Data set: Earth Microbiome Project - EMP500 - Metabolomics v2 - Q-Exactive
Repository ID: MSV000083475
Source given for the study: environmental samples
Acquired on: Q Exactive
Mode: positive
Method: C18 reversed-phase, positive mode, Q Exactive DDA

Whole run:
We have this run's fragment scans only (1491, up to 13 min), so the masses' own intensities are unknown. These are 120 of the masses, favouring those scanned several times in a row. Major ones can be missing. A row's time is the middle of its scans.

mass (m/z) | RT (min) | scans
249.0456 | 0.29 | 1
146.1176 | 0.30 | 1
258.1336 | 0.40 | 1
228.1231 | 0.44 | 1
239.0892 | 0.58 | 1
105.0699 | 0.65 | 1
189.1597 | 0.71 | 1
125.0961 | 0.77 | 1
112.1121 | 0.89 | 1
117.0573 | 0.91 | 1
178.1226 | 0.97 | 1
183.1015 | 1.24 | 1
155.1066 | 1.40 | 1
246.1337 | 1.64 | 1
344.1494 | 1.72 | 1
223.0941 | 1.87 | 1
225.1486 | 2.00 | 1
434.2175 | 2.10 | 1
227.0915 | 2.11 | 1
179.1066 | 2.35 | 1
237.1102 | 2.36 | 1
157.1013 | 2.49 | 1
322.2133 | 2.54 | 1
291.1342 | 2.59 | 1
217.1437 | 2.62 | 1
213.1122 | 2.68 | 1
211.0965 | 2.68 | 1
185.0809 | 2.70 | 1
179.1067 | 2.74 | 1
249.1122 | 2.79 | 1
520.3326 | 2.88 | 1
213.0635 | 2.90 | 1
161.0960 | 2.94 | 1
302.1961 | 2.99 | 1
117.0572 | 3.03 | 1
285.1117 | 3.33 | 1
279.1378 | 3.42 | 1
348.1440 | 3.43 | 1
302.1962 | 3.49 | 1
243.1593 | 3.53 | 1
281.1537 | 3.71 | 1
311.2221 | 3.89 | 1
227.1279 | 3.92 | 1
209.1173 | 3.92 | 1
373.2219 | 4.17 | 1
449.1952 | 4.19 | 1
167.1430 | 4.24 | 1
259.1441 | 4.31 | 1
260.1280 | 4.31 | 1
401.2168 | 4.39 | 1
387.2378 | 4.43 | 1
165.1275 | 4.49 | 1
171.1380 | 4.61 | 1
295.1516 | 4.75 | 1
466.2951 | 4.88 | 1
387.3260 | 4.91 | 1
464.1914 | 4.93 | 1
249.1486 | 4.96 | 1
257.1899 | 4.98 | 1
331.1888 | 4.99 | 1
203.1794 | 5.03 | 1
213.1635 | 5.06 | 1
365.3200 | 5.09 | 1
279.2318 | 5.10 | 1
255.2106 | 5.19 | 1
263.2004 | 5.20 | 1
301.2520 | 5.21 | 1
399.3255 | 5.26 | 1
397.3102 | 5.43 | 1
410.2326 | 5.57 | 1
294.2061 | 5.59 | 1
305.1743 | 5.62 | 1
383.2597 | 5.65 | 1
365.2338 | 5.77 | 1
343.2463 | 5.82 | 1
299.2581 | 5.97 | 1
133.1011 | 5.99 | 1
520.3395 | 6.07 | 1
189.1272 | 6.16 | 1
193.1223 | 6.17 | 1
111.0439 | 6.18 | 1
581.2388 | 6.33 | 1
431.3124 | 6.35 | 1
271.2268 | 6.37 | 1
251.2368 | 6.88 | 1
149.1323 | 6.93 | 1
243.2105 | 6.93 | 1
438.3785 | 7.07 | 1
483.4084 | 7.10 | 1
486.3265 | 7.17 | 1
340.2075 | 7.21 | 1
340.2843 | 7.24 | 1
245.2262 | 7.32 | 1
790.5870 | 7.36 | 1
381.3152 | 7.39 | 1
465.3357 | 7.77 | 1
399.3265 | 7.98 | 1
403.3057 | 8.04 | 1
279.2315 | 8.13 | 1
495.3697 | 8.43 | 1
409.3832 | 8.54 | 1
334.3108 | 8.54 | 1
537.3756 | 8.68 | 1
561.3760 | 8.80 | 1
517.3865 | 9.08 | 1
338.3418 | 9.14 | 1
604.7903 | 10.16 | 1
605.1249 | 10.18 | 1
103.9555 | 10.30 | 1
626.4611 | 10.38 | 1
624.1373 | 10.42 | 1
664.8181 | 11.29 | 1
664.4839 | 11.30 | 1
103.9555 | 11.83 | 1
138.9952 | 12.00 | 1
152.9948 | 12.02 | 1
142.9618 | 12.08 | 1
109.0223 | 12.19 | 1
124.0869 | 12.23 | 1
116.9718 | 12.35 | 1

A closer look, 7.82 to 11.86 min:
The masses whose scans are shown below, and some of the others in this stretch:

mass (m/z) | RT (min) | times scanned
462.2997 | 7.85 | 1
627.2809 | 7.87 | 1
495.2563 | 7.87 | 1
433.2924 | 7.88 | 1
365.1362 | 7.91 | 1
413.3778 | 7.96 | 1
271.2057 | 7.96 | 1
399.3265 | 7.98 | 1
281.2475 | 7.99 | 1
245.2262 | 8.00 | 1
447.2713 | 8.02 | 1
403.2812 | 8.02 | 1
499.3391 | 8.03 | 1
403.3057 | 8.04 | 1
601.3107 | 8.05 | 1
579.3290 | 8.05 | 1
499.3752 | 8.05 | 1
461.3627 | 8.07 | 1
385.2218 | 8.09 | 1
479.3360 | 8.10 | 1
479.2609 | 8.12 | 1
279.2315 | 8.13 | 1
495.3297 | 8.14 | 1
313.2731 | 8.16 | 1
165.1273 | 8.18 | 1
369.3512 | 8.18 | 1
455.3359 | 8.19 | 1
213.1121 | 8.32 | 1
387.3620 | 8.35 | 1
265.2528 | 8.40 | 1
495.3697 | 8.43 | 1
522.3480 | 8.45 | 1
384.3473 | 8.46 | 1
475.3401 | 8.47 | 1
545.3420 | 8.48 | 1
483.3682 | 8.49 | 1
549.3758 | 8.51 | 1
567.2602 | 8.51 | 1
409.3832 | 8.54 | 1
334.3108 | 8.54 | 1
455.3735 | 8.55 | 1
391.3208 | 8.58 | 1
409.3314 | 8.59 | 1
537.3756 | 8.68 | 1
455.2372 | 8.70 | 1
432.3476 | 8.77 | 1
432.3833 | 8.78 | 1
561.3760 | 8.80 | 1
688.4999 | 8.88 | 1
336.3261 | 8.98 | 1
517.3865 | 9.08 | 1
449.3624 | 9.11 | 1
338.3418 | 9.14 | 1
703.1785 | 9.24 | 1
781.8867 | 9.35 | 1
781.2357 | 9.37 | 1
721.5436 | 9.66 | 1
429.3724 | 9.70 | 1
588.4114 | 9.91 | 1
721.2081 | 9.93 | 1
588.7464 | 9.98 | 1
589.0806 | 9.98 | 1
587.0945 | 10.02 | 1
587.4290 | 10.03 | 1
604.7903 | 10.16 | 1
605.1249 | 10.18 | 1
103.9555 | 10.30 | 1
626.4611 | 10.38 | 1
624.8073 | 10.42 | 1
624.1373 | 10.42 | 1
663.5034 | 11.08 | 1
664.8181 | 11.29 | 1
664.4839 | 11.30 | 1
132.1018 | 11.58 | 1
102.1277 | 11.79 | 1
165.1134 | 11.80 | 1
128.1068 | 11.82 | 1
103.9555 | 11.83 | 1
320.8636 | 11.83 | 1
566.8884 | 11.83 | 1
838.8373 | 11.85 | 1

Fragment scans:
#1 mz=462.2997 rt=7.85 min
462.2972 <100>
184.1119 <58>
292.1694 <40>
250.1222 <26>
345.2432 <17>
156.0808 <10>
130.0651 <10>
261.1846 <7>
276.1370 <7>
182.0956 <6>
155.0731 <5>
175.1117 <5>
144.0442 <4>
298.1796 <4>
Candidate ion formulas, none certain: C30H40NO3+ 0.70. Top candidate: [M+H]+ of C30H39NO3. Assuming C30H40NO3+: fragments: 345.2432 C22H33O3+, 292.1694 C20H22NO+, 250.1222 C17H16NO+, 184.1119 C13H14N+, 156.0808 C11H10N+, 130.0651 C9H8N+. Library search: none.

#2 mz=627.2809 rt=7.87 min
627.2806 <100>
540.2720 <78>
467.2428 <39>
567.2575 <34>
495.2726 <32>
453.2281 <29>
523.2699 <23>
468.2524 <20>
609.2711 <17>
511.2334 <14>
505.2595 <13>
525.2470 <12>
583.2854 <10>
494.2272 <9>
Mass differences fit H2O to 609.2711. Assigned product ions: 609.2711 C35H37N4O6+, 468.2524 C31H34NO3+. Ion formula probably C35H39N4O7+. Confidence 0.65.
Structure candidates for C35H38N4O7 [M+H]+, most likely first:
  CCC1c2cc3[nH]c4c(c3C)C(=O)C(O)(C(=O)OC)c4c3nc(cc4[nH]c(cc(n2)C1C)c(C(C)=O)c4C)C(C)C3CCC(=O)O 11%
  something else 89%

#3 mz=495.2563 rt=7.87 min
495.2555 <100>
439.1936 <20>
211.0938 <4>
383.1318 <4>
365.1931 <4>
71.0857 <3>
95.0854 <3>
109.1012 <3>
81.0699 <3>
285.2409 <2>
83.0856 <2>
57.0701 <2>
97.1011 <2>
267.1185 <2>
Mass differences fit C4H8 to 439.1936. Likely formula C24H40O9 ([M+Na]+, ion C24H40NaO9+). This ion alone may not settle the call. Confidence 0.76.

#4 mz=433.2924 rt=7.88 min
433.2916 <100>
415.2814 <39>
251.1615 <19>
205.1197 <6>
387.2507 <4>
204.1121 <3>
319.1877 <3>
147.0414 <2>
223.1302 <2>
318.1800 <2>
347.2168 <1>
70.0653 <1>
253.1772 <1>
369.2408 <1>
Mass differences fit H2O to 415.2814. Assigned ions: 415.2814 C24H40NaO4+, 387.2507 C22H36NaO4+, 319.1877 C17H28NaO4+, 251.1615 C13H24NaO3+, 205.1197 C11H18NaO2+, 147.0414 C7H8NaO2+. Likely formula C24H42O5 ([M+Na]+, ion C24H42NaO5+). Confidence 0.77.

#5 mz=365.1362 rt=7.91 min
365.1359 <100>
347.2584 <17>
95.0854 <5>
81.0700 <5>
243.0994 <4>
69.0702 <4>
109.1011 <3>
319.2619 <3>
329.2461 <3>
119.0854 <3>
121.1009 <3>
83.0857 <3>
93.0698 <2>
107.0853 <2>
Small ions: 119.0854 C9H11+, 109.1011 C8H13+, 95.0854 C7H11+, 81.0700 C6H9+, 69.0702 C5H9+. No confident formula. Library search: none.

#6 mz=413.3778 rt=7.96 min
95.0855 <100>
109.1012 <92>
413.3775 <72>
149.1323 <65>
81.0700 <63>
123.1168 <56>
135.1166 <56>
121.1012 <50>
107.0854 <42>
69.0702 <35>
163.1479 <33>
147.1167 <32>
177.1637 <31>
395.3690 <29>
Peaks explained: 149.1323 C11H17+, 109.1012 C8H13+, 95.0855 C7H11+. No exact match. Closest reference: 24(S)-hydroxycholesterol, CC(C)C(O)CCC(C)C1CCC2C3CC=C4CC(O)CCC4(C)C3CCC12C ([M+H-H2O]+ 385.3465), shifted by +28.0313 (+C2H4). 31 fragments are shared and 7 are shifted. That gives C29H49O+. The link is tentative.

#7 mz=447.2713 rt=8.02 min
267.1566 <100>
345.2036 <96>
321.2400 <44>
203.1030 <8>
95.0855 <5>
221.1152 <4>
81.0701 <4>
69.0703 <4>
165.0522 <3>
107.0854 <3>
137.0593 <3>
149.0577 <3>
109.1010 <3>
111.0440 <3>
Fragment formulas: 345.2036 C19H30NaO4+, 267.1566 C13H24NaO4+. Likely formula C24H40O6 ([M+Na]+, ion C24H40NaO6+). Confidence 0.92.
Structure candidates for C24H40O6 [M+Na]+, most likely first:
  CCC(C)C(=O)OC1CC(C)CC2C=CC(C)C(CCC(O)CC(O)CC(=O)O)C21 14%
  C=CC(C)C(CCC(O)CC(O)CC(=O)O)C1C(C)=CCCC1OC(=O)C(C)CC 6%
  CCC(C)C(=O)OC1CCCC2C=CC(C)C(CCC(O)CC(O)CC(=O)OC)C21 5%
  CCC(C)C(=O)OC1CC(C)(C)OC2CCC(C)C(CCC3CC(O)CC(=O)O3)C12 4%
  CC(C)(C)C(=O)OCC1(CO)CC(=CCCCCCCCOC2CCCC2)C(=O)O1 3%
  something else 68%

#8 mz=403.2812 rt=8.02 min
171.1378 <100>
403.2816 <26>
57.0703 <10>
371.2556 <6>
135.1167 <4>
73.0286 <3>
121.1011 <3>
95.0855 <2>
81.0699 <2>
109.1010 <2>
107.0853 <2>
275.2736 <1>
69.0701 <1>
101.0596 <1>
Likely formula C23H40O4 ([M+Na]+, ion C23H40NaO4+). A better scan would help confirm this. Confidence 0.87.

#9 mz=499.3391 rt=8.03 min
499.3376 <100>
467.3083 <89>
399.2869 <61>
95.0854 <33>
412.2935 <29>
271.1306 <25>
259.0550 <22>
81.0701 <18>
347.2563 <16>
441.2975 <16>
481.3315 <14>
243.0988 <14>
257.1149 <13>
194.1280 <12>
Small ions: 95.0854 C7H11+, 81.0701 C6H9+. No confident formula. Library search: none.

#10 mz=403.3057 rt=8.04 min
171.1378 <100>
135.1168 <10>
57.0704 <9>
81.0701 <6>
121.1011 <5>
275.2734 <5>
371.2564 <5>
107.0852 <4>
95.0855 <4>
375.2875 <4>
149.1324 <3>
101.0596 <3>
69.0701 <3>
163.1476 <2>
Fragment formulas: 171.1378 C10H19O2+, 135.1168 C10H15+. Likely formula C22H42O6 ([M+H]+, ion C22H43O6+). Confidence 0.86.
Structure candidates for C22H42O6 [M+H]+, most likely first:
  Triethylene glycol bis(2-ethylhexanoate), CCCCC(CC)C(=O)OCCOCCOCCOC(=O)C(CC)CCCC 24%
  Span 40, CCCCCCCCCCCCCCCC(=O)OCC(O)C1OCC(O)C1O 8%
  CCCCC(CC)C(=O)OC(C)OCCOC(C)OC(=O)C(CC)CCCC 4%
  something else 64%

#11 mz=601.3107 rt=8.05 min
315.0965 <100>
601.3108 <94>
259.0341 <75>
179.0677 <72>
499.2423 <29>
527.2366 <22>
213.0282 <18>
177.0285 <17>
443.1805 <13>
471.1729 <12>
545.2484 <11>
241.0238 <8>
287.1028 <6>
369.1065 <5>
Mass differences fit C4H8 to 545.2484. Assigned ions: 499.2423 C23H41NaO8P+, 315.0965 C12H21NaO6P+, 259.0341 C8H13NaO6P+, 179.0677 C8H12NaO3+. Likely formula C28H51O10P ([M+Na]+, ion C28H51NaO10P+). Confidence 0.82.

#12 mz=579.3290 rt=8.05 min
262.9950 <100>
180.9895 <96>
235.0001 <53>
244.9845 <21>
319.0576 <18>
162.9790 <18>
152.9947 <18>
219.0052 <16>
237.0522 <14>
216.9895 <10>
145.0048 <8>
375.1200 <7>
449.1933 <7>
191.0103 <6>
Elutes with scan 11, and the two masses fit one molecule, C28H51O10P, as [M+Na]+ there and [M+H]+ here. So this ion is probably C28H52O10P+.

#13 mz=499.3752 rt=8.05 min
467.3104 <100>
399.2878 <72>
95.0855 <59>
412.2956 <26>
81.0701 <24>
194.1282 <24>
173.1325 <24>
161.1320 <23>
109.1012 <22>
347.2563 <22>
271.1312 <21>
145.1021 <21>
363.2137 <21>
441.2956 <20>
Assigned product ions: 399.2878 C24H40NaO3+, 95.0855 C7H11+. Ion formula probably C30H52NaO4+. Confidence 0.64.

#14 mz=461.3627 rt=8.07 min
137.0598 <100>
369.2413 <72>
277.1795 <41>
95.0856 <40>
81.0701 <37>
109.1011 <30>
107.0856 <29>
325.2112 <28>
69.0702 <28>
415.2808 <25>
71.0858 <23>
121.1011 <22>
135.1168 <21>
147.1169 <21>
Ion formula C29H49O4+; adduct and structure open. A better scan would help confirm this. Confidence 0.95.

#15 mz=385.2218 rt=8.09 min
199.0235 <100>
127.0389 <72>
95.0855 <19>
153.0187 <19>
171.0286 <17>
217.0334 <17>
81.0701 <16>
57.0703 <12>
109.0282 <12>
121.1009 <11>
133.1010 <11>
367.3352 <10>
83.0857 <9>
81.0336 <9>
Assigned product ions: 199.0235 C8H7O6+, 153.0187 C7H5O4+, 127.0389 C6H7O3+, 95.0855 C7H11+. Likely formula C20H32O7 ([M+H]+, ion C20H33O7+). Confidence 0.86.

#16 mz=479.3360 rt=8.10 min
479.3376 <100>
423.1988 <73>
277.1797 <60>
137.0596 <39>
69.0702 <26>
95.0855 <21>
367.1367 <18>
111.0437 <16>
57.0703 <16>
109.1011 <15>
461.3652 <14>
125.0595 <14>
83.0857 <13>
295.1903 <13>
Ion formula probably C28H47O6+. A better scan would help confirm this. Confidence 0.73.

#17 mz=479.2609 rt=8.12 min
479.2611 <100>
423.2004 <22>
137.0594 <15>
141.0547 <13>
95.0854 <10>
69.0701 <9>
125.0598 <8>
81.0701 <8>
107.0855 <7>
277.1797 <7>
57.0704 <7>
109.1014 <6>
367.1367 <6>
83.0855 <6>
Small ions: 141.0547 C7H9O3+, 125.0598 C7H9O2+, 95.0854 C7H11+, 81.0701 C6H9+, 69.0701 C5H9+. No confident formula. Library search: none.

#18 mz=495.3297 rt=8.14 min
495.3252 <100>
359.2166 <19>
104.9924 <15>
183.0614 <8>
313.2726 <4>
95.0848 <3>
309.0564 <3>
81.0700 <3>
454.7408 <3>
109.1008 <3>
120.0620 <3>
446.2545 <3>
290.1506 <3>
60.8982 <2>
Small ions: 109.1008 C8H13+, 81.0700 C6H9+. No confident formula. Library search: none.

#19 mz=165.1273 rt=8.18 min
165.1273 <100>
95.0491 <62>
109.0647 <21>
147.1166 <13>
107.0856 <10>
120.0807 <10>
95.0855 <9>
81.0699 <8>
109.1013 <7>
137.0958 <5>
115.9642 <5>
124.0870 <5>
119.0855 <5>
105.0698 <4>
Mass differences fit H2O to 147.1166, C4H8 to 109.0647. Candidate ion formulas, none certain: C11H17O+ 0.96. Assuming C11H17O+: assigned product ions: 147.1166 C11H15+, 109.0647 C7H9O+, 95.0491 C6H7O+. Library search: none.

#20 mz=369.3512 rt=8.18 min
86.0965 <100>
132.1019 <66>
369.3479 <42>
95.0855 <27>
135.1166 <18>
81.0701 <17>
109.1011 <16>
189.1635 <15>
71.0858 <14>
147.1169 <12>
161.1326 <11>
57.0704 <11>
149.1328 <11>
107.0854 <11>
Small ions: 135.1166 C10H15+, 132.1019 C6H14NO2+, 95.0855 C7H11+, 86.0965 C5H12N+, 81.0701 C6H9+. Possible markers: 86.0965 (leucine or isoleucine immonium). No confident formula. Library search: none.

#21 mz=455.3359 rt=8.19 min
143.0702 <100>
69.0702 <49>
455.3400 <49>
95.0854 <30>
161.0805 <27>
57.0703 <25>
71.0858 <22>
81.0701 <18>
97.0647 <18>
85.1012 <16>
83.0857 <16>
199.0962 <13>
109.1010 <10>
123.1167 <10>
Ion formula probably C24H48NaO6+. This ion alone may not settle the call. Confidence 0.63.

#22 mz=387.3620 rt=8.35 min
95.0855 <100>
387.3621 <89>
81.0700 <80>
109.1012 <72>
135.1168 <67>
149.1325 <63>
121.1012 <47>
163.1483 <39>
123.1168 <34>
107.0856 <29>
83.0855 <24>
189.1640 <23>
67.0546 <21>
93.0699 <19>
Assigned ions: 163.1483 C12H19+, 149.1325 C11H17+, 135.1168 C10H15+, 109.1012 C8H13+, 95.0855 C7H11+, 81.0700 C6H9+. Ion formula C27H47O+; adduct and structure open. Confidence 1.00. Class: Steroids and steroid derivatives.
Structure candidates for C27H46O [M+H]+, most likely first:
  CC(CO)CC=CC(C)C1CCC2C3CCC4CCCCC4(C)C3CCC12C 11%
  Cholestan-3-One, CC(C)CCCC(C)C1CCC2C3CCC4CC(=O)CCC4(C)C3CCC12C 8%
  CCCC(=O)CCC(C)C1CCC2C3CCC4CCCCC4(C)C3CCC12C 4%
  something else 77%

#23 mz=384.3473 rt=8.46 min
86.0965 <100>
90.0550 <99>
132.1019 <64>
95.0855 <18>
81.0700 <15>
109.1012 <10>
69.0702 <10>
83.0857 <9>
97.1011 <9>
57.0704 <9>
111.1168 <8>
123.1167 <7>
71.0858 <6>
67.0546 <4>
Assigned ions: 90.0550 C3H8NO2+, 86.0965 C5H12N+. Likely formula C23H45NO3 ([M+H]+, ion C23H46NO3+). Confidence 1.00. Class: Carboxylic acids and derivatives.

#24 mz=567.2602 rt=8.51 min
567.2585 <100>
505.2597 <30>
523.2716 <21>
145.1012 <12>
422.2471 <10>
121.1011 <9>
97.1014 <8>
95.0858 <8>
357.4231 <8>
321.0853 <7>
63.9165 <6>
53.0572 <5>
Mass differences fit CO2 to 523.2716. Small ions: 145.1012 C11H13+, 97.1014 C7H13+, 95.0858 C7H11+. Candidate ion formulas, none certain: C33H35N4O5+ 0.10. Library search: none.

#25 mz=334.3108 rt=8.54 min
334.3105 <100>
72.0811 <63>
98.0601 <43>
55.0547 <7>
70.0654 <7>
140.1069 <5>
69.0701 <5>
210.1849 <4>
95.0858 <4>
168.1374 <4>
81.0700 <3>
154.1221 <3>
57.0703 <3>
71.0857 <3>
Peaks explained: 98.0601 C5H8NO+, 72.0811 C4H10N+. Ion formula C22H40NO+; adduct and structure open. Confidence 1.00. Class: Pyrrolidines.

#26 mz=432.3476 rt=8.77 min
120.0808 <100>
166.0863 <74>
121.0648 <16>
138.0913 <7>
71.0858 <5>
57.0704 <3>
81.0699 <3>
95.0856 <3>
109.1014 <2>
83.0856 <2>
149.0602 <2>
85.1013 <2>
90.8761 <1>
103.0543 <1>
[M+H]+ of C27H45NO3; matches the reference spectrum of CCCCCCCCCCCCCCCCCC(=O)NC(Cc1ccccc1)C(=O)O. The spectrum does not place double bonds or branches.

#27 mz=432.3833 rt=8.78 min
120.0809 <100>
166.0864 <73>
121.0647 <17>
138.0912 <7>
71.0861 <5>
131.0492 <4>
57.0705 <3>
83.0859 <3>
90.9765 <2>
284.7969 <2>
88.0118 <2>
Assigned product ions: 166.0864 C9H12NO2+, 120.0809 C8H10N+. Likely formula C28H49NO2 ([M+H]+, ion C28H50NO2+). Confidence 0.95. Class: Carboxylic acids and derivatives.
Structure candidates for C28H49NO2 [M+H]+, most likely first:
  CCCCCCCCCCCCCCCCCCCNC(Cc1ccccc1)C(=O)O (in silico) 18%
  nonadecyl (2S)-2-amino-3-phenylpropanoate, CCCCCCCCCCCCCCCCCCCOC(=O)C(N)Cc1ccccc1 7%
  nonadecan-10-yl (2S)-2-amino-3-phenylpropanoate, CCCCCCCCCC(CCCCCCCCC)OC(=O)C(N)Cc1ccccc1 3%
  CCCCCCCCCCCCCCCCCC(C)NC(Cc1ccccc1)C(=O)O (in silico) 3%
  something else 69%

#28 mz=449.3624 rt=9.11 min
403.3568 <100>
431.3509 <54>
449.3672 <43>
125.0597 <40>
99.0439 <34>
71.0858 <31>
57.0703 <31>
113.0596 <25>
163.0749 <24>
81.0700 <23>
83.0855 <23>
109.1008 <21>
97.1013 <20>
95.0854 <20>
Fragments: 431.3509 C28H47O3+, 403.3568 C27H47O2+, 125.0597 C7H9O2+, 99.0439 C5H7O2+, 71.0858 C5H11+, 57.0703 C4H9+. Ion formula C28H49O4+; adduct and structure open. Confidence 0.94.

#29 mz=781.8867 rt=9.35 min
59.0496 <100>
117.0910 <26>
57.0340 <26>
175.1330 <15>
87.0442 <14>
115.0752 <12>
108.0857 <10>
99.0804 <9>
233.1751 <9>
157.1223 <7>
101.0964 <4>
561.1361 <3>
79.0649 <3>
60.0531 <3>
Small ions: 117.0910 C6H13O2+, 115.0752 C6H11O2+, 87.0442 C4H7O2+, 59.0496 C3H7O+, 57.0340 C3H5O+. No confident formula. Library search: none.

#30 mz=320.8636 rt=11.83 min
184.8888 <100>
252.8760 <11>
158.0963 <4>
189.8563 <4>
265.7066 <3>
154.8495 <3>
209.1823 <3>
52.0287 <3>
Likely inorganic or metal-containing ion. Confidence 0.65.

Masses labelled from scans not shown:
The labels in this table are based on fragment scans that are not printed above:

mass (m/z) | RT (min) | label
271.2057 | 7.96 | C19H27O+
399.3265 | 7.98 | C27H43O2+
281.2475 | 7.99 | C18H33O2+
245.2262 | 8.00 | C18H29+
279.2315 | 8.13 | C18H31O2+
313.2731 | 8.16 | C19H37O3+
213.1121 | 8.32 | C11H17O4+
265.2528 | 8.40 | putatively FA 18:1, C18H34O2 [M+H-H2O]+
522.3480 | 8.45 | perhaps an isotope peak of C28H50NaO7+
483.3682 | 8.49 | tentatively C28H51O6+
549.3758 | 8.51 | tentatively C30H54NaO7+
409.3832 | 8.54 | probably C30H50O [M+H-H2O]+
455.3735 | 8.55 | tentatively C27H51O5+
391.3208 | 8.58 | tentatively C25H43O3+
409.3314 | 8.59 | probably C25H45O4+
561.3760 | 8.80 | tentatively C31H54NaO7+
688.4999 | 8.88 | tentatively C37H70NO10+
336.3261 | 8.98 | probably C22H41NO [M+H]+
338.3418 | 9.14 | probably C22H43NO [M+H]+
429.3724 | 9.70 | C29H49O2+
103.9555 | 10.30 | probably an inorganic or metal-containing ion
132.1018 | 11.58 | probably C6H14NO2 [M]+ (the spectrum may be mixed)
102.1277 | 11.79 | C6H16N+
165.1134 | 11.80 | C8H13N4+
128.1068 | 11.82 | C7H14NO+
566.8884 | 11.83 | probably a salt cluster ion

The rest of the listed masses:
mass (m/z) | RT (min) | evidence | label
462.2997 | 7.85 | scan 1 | no label
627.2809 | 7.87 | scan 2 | tentatively C35H39N4O7+
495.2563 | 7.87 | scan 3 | probably C24H40O9 [M+Na]+
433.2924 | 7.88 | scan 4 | probably C24H42O5 [M+Na]+
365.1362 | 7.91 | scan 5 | no label
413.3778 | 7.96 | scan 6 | C29H49O+
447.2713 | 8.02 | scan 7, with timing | probably C24H40O6 [M+Na]+, though it may just be [M+2Na-H]+ of the molecule that gives 403.3057 (C22H42O6)
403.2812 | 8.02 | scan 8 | probably C23H40O4 [M+Na]+
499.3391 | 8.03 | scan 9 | no label
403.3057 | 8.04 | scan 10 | probably C22H42O6 [M+H]+
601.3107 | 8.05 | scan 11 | probably C28H51O10P [M+Na]+
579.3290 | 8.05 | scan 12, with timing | probably [M+H]+ of the molecule that gives 601.3107 (C28H51O10P)
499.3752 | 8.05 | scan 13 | tentatively C30H52NaO4+
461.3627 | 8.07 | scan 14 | probably C29H49O4+
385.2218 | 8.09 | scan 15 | probably C20H32O7 [M+H]+
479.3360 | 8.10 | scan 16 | tentatively C28H47O6+
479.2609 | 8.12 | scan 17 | no label
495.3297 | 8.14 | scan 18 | no label
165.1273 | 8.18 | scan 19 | no label
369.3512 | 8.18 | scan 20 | no label
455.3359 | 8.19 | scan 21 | tentatively C24H48NaO6+
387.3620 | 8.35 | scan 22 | C27H47O+
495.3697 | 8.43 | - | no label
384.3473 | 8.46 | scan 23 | probably C23H45NO3 [M+H]+
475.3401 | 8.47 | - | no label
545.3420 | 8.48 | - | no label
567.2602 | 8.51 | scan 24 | no label
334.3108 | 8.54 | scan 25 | C22H40NO+
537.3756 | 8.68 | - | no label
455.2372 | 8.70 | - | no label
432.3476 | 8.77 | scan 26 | putatively CCCCCCCCCCCCCCCCCC(=O)NC(Cc1ccccc1)C(=O)O or an isomer, C27H45NO3 [M+H]+
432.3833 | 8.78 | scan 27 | probably C28H49NO2 [M+H]+
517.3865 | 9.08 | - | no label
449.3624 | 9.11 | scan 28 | C28H49O4+
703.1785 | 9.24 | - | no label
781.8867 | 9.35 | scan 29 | no label
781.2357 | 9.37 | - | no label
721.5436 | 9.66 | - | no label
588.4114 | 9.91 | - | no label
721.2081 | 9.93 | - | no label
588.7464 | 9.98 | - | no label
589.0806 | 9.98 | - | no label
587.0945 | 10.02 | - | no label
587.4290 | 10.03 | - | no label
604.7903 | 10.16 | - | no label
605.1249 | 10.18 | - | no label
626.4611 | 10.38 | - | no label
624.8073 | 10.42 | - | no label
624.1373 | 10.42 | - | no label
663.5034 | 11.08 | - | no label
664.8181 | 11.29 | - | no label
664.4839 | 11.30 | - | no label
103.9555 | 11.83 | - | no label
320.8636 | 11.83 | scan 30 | probably an inorganic or metal-containing ion
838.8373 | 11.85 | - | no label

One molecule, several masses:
- At 8.05 min, 2 masses probably come from one molecule, C28H51O10P: 601.3107 [M+Na]+ and 579.3290 [M+H]+.